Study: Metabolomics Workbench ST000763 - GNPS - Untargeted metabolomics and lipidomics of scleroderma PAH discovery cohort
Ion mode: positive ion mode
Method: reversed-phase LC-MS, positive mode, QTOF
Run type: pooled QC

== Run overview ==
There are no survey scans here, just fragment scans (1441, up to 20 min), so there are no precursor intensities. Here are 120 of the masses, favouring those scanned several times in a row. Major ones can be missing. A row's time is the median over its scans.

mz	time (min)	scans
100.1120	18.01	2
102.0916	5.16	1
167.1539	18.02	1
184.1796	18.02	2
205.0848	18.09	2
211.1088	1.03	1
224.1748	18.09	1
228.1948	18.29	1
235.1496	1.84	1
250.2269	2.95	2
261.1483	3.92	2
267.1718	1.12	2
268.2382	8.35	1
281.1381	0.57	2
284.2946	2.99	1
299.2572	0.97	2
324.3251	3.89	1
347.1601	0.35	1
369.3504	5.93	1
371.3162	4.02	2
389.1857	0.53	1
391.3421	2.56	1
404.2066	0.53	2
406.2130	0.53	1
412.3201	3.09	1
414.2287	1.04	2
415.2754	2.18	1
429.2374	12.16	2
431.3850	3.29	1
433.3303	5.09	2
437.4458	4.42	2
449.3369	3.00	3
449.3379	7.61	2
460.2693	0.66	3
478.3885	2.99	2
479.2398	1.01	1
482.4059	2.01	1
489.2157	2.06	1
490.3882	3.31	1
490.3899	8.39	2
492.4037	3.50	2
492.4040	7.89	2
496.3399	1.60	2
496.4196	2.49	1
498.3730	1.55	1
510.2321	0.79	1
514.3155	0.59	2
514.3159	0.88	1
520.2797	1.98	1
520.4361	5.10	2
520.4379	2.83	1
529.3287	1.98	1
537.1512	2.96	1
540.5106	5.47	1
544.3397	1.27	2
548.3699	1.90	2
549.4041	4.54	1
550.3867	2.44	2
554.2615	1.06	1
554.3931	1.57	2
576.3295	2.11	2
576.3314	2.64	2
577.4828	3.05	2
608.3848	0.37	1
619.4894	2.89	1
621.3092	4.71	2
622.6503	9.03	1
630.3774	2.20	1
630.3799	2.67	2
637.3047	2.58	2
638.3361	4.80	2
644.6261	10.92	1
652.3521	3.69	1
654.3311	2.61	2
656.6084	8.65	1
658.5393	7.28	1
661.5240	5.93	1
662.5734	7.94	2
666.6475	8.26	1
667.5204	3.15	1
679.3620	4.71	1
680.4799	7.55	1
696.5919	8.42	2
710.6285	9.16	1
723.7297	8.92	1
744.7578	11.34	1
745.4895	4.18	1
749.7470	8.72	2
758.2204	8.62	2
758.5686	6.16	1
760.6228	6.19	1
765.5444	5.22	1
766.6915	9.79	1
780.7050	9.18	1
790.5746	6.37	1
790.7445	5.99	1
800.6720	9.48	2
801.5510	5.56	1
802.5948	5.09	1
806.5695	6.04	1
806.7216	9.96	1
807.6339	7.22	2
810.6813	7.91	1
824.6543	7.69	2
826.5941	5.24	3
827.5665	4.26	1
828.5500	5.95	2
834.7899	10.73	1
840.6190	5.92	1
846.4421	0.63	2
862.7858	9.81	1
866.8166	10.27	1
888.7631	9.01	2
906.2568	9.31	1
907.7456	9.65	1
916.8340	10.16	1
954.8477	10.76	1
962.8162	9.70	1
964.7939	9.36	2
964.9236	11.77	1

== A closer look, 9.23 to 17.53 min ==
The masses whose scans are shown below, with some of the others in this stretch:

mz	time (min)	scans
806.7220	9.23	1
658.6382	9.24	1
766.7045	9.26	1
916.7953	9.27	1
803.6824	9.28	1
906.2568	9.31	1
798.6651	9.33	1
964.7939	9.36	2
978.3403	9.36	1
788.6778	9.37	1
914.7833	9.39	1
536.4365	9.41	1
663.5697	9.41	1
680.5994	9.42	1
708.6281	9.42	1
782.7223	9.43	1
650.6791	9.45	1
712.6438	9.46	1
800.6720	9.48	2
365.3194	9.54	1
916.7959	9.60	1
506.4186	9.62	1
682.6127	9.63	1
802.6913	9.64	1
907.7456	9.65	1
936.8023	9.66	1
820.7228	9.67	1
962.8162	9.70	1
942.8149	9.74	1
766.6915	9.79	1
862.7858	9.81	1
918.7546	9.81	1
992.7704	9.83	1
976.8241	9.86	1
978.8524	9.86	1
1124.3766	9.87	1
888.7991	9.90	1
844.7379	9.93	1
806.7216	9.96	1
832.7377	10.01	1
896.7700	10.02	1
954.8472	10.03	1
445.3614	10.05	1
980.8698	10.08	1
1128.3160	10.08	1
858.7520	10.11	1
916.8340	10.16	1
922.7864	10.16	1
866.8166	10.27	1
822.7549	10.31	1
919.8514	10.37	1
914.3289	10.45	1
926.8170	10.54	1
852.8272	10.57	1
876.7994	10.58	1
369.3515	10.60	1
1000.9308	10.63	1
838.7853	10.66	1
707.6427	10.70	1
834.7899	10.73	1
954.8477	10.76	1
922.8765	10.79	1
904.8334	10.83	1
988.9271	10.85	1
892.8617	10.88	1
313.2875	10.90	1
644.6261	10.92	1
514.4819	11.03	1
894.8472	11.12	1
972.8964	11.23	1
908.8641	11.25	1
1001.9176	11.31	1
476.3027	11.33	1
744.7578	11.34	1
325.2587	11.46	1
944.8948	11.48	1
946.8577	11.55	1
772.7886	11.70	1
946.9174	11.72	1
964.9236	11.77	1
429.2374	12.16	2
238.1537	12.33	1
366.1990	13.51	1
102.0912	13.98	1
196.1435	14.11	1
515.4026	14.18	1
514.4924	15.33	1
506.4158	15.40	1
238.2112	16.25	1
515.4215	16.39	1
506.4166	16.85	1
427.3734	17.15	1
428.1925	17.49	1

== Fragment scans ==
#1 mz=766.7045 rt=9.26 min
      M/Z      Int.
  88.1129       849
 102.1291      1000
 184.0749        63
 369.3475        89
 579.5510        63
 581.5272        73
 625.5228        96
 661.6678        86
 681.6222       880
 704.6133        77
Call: Small ions: 102.1291 C6H16N+, 88.1129 C5H14N+.

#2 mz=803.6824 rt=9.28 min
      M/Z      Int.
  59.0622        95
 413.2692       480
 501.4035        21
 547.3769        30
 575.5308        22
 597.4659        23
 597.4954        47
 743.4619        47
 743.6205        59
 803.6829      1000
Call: Ion formula probably C49H91N2O6+. Another ion of the same compound would help confirm this. Confidence 0.60.
Annotated peaks: 413.2692 = C26H37O4+ | 743.6205 = C47H83O6+ (loss of C2H8N2) | 803.6829 = precursor

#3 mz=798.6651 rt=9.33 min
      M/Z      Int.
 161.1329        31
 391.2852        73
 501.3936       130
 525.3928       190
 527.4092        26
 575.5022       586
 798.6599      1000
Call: Ion formula probably C50H88NO6+.
Annotated peaks: 161.1329 = C12H17+ | 391.2852 = C24H39O4+ | 501.3936 = C32H53O4+ | 525.3928 = C34H53O4+ | 527.4092 = C34H55O4+ | 575.5022 = C37H67O4+ | 798.6599 = precursor

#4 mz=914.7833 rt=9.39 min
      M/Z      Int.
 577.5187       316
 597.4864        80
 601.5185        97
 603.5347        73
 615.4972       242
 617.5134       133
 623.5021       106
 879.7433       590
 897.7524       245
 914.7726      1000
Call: Ion formula probably C57H104NO7+.
Annotated peaks: 577.5187 = C37H69O4+ | 597.4864 = C39H65O4+ | 601.5185 = C39H69O4+ | 603.5347 = C39H71O4+ | 615.4972 = C39H67O5+ | 617.5134 = C39H69O5+ | 879.7433 = C57H99O6+ (loss of H2O + NH3) | 897.7524 = C57H101O7+ (loss of NH3) | 914.7726 = precursor

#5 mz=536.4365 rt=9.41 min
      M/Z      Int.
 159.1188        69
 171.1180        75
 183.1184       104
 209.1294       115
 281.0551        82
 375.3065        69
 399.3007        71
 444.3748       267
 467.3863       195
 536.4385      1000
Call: Small ions: 171.1180 C13H15+.

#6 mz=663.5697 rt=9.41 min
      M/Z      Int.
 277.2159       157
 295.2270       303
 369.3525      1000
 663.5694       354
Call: C45H75O3+; most likely C45H74O3 as [M+H]+. No structure assigned. Confidence 1.00. Class: Steroids and steroid derivatives.
Possible structures for C45H74O3 [M+H]+ (probability): CCCCCc1oc(CCCCCCC(=O)OC2CCC3(C)C(=CCC4C3CCC3(C)C(C(C)CCCC(C)C)CCC43)C2)c(C)c1C: 0.14 | other: 0.86
Annotated peaks: 277.2159 = C18H29O2+ | 295.2270 = C18H31O3+ | 369.3525 = C27H45+ | 663.5694 = precursor

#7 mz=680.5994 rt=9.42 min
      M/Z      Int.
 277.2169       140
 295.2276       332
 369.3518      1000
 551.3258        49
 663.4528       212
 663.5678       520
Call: Appears at about the same time as scan 6, and the two masses fit one molecule, C45H74O3, as [M+H]+ there and [M+NH4]+ here. That would make the ion C45H78NO3+.
Possible structures for C45H74O3 [M+NH4]+ (probability): CCCCCc1oc(CCCCCCC(=O)OC2CCC3(C)C(=CCC4C3CCC3(C)C(C(C)CCCC(C)C)CCC43)C2)c(C)c1C: 0.14 | CCCc1oc(CCCCCCCCC(=O)OC2CCC3(C)C(=CCC4C3CCC3(C)C(C(C)CCCC(C)C)CCC43)C2)c(C)c1C: 0.10 | other: 0.76
Annotated peaks: 277.2169 = C18H29O2+ | 295.2276 = C18H31O3+ | 369.3518 = C27H45+ | 663.5678 = C45H75O3+ (loss of NH3)

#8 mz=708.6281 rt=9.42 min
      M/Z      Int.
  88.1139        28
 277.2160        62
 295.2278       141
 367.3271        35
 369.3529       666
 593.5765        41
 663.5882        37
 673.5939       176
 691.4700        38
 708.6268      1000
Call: C47H82NO3+; most likely C47H78O3 as [M+NH4]+. No structure assigned. Confidence 0.93.
Annotated peaks: 277.2160 = C18H29O2+ | 295.2278 = C18H31O3+ | 369.3529 = C27H45+ | 673.5939 = C47H77O2+ (loss of H2O + NH3) | 708.6268 = precursor

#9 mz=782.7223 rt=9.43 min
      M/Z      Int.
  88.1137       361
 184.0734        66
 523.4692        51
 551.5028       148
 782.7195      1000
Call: Ion formula C48H96NO6+; adduct and structure open.

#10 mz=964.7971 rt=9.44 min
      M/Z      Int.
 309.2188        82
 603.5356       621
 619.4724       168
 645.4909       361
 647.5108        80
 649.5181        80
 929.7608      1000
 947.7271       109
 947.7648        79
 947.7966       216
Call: Ion formula probably C61H106NO7+. This scan alone may not settle the call. Confidence 0.87.
Annotated peaks: 603.5356 = C39H71O4+ | 619.4724 = C41H63O4+ | 649.5181 = C43H69O4+ | 929.7608 = C61H101O6+ (loss of H2O + NH3) | 947.7966 = C61H105NO6+•

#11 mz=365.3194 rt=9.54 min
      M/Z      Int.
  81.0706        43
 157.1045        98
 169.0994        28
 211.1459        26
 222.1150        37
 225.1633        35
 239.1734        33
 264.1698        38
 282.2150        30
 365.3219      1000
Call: Small ions: 81.0706 C6H9+.

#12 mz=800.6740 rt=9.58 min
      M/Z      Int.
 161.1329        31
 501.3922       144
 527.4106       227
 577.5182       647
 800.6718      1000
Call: Ion formula probably C50H90NO6+.
Annotated peaks: 161.1329 = C12H17+ | 501.3922 = C32H53O4+ | 527.4106 = C34H55O4+ | 577.5182 = C37H69O4+ | 800.6718 = precursor

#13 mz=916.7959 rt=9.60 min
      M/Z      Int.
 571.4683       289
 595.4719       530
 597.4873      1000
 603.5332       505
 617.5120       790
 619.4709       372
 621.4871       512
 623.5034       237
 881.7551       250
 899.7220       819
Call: Ion formula C57H106NO7+; adduct and structure open.

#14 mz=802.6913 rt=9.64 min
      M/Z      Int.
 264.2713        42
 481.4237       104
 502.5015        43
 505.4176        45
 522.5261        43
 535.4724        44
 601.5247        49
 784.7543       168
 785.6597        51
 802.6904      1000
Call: Ion formula probably C50H92NO6+. Confidence 0.82.
Annotated peaks: 481.4237 = C30H57O4+ | 502.5015 = C34H64NO+ | 505.4176 = C31H55NO4+• | 522.5261 = C34H68NO2+ | 535.4724 = C34H63O4+ | 601.5247 = C39H69O4+ | 802.6904 = precursor

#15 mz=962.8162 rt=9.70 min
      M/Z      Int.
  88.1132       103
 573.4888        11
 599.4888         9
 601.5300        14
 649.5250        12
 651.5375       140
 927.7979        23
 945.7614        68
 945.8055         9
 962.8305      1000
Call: Ion formula probably C62H108NO6+. Confidence 0.57.
Annotated peaks: 573.4888 = C37H65O4+ | 649.5250 = C43H69O4+ | 651.5375 = C43H71O4+ | 962.8305 = precursor

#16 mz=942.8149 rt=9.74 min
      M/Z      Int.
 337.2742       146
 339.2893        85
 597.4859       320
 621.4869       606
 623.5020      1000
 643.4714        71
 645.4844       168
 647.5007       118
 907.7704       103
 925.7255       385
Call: Ion formula probably C57H109NNaO7+. Another ion of the same compound would help confirm this.

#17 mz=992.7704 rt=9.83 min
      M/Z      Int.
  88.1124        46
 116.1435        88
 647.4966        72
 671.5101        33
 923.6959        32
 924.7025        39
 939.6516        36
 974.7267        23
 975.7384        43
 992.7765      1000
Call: Ion formula probably C65H102NO6+. Confidence 0.85. Class: Glycerolipids.
Annotated peaks: 647.4966 = C42H65NO4+• | 923.6959 = C60H93NO6+• | 924.7025 = C64H92O4+• | 992.7765 = precursor

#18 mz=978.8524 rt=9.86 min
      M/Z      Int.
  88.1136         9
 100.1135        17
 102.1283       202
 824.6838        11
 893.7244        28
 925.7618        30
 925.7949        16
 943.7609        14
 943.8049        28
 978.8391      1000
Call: Small ions: 102.1283 C6H16N+, 100.1135 C6H14N+.

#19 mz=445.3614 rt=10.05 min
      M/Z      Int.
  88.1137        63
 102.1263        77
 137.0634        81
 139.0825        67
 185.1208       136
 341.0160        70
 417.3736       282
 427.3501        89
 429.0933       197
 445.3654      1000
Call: Precursor loses H2O to 427.3501.

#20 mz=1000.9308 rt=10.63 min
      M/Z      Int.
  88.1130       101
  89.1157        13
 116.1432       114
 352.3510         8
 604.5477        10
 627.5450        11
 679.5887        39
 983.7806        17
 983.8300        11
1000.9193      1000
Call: Small ions: 116.1432 C7H18N+, 88.1130 C5H14N+.

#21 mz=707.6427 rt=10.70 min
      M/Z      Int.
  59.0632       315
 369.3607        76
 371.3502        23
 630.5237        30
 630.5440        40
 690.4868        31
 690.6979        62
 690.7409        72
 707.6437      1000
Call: Ion formula probably C47H83N2O2+. Another ion of the same compound would help confirm this.

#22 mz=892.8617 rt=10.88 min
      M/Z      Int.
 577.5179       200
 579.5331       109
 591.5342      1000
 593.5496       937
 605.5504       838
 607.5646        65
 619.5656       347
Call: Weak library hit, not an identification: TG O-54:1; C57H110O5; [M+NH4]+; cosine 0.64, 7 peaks.

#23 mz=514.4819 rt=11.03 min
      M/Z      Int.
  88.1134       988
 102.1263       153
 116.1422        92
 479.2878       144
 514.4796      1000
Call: Small ions: 88.1134 C5H14N+. Tentative formulas, best first: C31H64NO4+, score 0.44.

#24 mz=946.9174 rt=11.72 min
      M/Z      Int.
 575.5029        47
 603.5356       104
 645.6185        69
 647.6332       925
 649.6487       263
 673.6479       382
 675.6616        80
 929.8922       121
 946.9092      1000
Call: Precursor loses NH3 to 929.8922. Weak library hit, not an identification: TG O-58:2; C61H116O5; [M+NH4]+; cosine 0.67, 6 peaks. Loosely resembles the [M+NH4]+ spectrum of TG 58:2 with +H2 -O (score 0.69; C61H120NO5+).

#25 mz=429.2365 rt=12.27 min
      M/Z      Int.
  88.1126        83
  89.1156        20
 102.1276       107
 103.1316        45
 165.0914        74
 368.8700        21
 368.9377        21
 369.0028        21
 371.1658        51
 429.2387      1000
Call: Small ions: 102.1276 C6H16N+, 88.1126 C5H14N+. Tentative formulas, best first: C24H33N2O5+, score 0.09.

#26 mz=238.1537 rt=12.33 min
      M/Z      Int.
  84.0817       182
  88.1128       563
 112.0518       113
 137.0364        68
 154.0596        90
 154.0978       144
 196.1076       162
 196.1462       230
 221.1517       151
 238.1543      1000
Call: Precursor loses C3H6 to 196.1076. Small ions: 88.1128 C5H14N+, 84.0817 C5H10N+. Commonly read as 84.0817 (lysine or pipecolate immonium), though other structures fit. Tentative formulas, best first: C12H20N3O2+, score 0.20.

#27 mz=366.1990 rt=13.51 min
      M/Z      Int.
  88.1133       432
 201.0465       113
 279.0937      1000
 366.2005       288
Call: Tentative formulas, best first: C22H28N3S+, score 0.74. The first would be C22H27N3S as [M+H]+. Under C22H28N3S+: assigned product ions: 279.0937 C17H15N2S+, 88.1133 C5H14N+.

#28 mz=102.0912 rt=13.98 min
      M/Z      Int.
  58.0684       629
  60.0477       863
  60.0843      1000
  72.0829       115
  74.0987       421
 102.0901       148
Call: Ion formula probably C5H12NO+.

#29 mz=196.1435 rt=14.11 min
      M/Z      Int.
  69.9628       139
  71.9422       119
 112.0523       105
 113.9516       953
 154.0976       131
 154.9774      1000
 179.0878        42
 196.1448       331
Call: Ion formula probably C10H18N3O+. Another ion of the same compound would help confirm this. Some main peaks are unassigned, so the spectrum may be mixed.

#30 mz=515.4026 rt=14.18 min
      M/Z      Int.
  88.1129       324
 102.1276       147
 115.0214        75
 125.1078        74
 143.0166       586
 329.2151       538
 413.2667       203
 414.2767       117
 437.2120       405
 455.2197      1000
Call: Small ions: 125.1078 C7H13N2+, 102.1276 C6H16N+, 88.1129 C5H14N+.

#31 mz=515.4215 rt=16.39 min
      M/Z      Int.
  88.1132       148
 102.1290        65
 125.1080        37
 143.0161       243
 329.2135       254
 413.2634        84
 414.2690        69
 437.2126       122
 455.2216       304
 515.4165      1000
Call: Small ions: 125.1080 C7H13N2+, 102.1290 C6H16N+, 88.1132 C5H14N+.

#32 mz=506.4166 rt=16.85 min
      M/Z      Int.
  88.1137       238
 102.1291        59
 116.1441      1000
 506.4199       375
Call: Small ions: 116.1441 C7H18N+, 102.1291 C6H16N+. Tentative formulas, best first: C31H56NO4+, score 0.23.

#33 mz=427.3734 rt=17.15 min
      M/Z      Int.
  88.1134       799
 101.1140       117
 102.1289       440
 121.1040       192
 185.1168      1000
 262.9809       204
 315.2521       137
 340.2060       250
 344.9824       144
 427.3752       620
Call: Small ions: 102.1289 C6H16N+, 88.1134 C5H14N+.

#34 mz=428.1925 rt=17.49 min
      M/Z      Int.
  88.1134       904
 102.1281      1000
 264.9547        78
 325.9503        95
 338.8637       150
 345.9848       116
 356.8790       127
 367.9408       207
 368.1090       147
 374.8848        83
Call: Small ions: 102.1281 C6H16N+, 88.1134 C5H14N+. Tentative formulas, best first: C20H30NO9+, score 0.13.

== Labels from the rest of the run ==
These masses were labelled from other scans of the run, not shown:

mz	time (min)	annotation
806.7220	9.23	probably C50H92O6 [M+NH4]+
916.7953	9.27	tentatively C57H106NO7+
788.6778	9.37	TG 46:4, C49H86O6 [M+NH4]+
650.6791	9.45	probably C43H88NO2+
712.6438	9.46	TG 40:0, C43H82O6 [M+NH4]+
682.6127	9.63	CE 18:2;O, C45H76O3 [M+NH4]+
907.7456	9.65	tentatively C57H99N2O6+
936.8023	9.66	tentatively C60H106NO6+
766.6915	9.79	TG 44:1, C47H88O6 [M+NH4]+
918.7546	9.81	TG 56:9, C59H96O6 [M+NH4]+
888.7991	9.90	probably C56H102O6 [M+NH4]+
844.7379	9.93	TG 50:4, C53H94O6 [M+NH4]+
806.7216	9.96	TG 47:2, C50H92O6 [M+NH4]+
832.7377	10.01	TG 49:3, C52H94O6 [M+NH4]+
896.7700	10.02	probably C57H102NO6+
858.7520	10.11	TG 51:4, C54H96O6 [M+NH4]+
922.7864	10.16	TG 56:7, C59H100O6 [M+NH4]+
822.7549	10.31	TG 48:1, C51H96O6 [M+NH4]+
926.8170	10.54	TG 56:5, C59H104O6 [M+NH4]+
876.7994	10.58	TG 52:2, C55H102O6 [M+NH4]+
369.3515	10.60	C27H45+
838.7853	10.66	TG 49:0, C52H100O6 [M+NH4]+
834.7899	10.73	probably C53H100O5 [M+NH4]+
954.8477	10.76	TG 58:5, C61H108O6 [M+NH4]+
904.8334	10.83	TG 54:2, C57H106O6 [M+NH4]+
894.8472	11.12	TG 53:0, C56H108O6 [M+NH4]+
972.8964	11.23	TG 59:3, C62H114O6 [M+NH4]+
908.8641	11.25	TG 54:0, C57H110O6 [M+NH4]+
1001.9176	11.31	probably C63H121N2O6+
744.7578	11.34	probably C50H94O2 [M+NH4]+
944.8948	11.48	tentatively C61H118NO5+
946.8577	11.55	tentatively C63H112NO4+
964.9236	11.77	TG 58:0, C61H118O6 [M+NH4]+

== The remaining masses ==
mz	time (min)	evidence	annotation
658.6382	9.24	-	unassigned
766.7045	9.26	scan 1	unassigned
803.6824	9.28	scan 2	tentatively C49H91N2O6+
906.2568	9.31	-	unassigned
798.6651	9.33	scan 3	tentatively C50H88NO6+
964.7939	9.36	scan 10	tentatively C61H106NO7+
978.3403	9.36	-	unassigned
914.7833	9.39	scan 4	tentatively C57H104NO7+
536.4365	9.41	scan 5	unassigned
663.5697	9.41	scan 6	probably C45H74O3 [M+H]+
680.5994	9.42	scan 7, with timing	probably [M+NH4]+ of the molecule that gives 663.5697 (C45H74O3)
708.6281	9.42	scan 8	probably C47H78O3 [M+NH4]+
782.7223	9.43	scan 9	probably C48H96NO6+
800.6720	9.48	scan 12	tentatively C50H90NO6+
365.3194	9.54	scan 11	unassigned
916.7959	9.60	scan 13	probably C57H106NO7+
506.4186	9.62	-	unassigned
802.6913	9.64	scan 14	tentatively C50H92NO6+
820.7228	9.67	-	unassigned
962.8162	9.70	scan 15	tentatively C62H108NO6+
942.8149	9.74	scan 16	tentatively C57H109NNaO7+
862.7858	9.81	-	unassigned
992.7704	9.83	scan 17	tentatively C65H102NO6+
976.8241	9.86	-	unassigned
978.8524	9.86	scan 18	unassigned
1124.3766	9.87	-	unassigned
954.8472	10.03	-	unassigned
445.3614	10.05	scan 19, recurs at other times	unassigned (perhaps background, or a peak's tail)
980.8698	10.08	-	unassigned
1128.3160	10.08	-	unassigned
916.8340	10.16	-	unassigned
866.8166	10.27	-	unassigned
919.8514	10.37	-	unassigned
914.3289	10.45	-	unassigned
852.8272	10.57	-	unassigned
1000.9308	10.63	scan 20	unassigned
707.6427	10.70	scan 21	tentatively C47H83N2O2+
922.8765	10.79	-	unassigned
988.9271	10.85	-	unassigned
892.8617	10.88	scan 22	unassigned
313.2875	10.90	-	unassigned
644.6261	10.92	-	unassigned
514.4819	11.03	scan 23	unassigned
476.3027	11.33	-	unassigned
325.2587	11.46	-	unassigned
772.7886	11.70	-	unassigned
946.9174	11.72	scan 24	unassigned
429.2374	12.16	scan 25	unassigned
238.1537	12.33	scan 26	unassigned
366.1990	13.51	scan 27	unassigned
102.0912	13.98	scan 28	tentatively C5H12NO+
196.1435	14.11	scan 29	tentatively C10H18N3O+ (the spectrum may be mixed)
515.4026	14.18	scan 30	unassigned
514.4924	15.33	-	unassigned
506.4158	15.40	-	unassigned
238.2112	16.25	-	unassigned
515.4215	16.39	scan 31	unassigned
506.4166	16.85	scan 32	unassigned
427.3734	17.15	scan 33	unassigned
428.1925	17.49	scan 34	unassigned

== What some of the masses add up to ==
- At 9.41 min, 2 masses probably come from one molecule, C45H74O3: 663.5697 [M+H]+ and 680.5994 [M+NH4]+.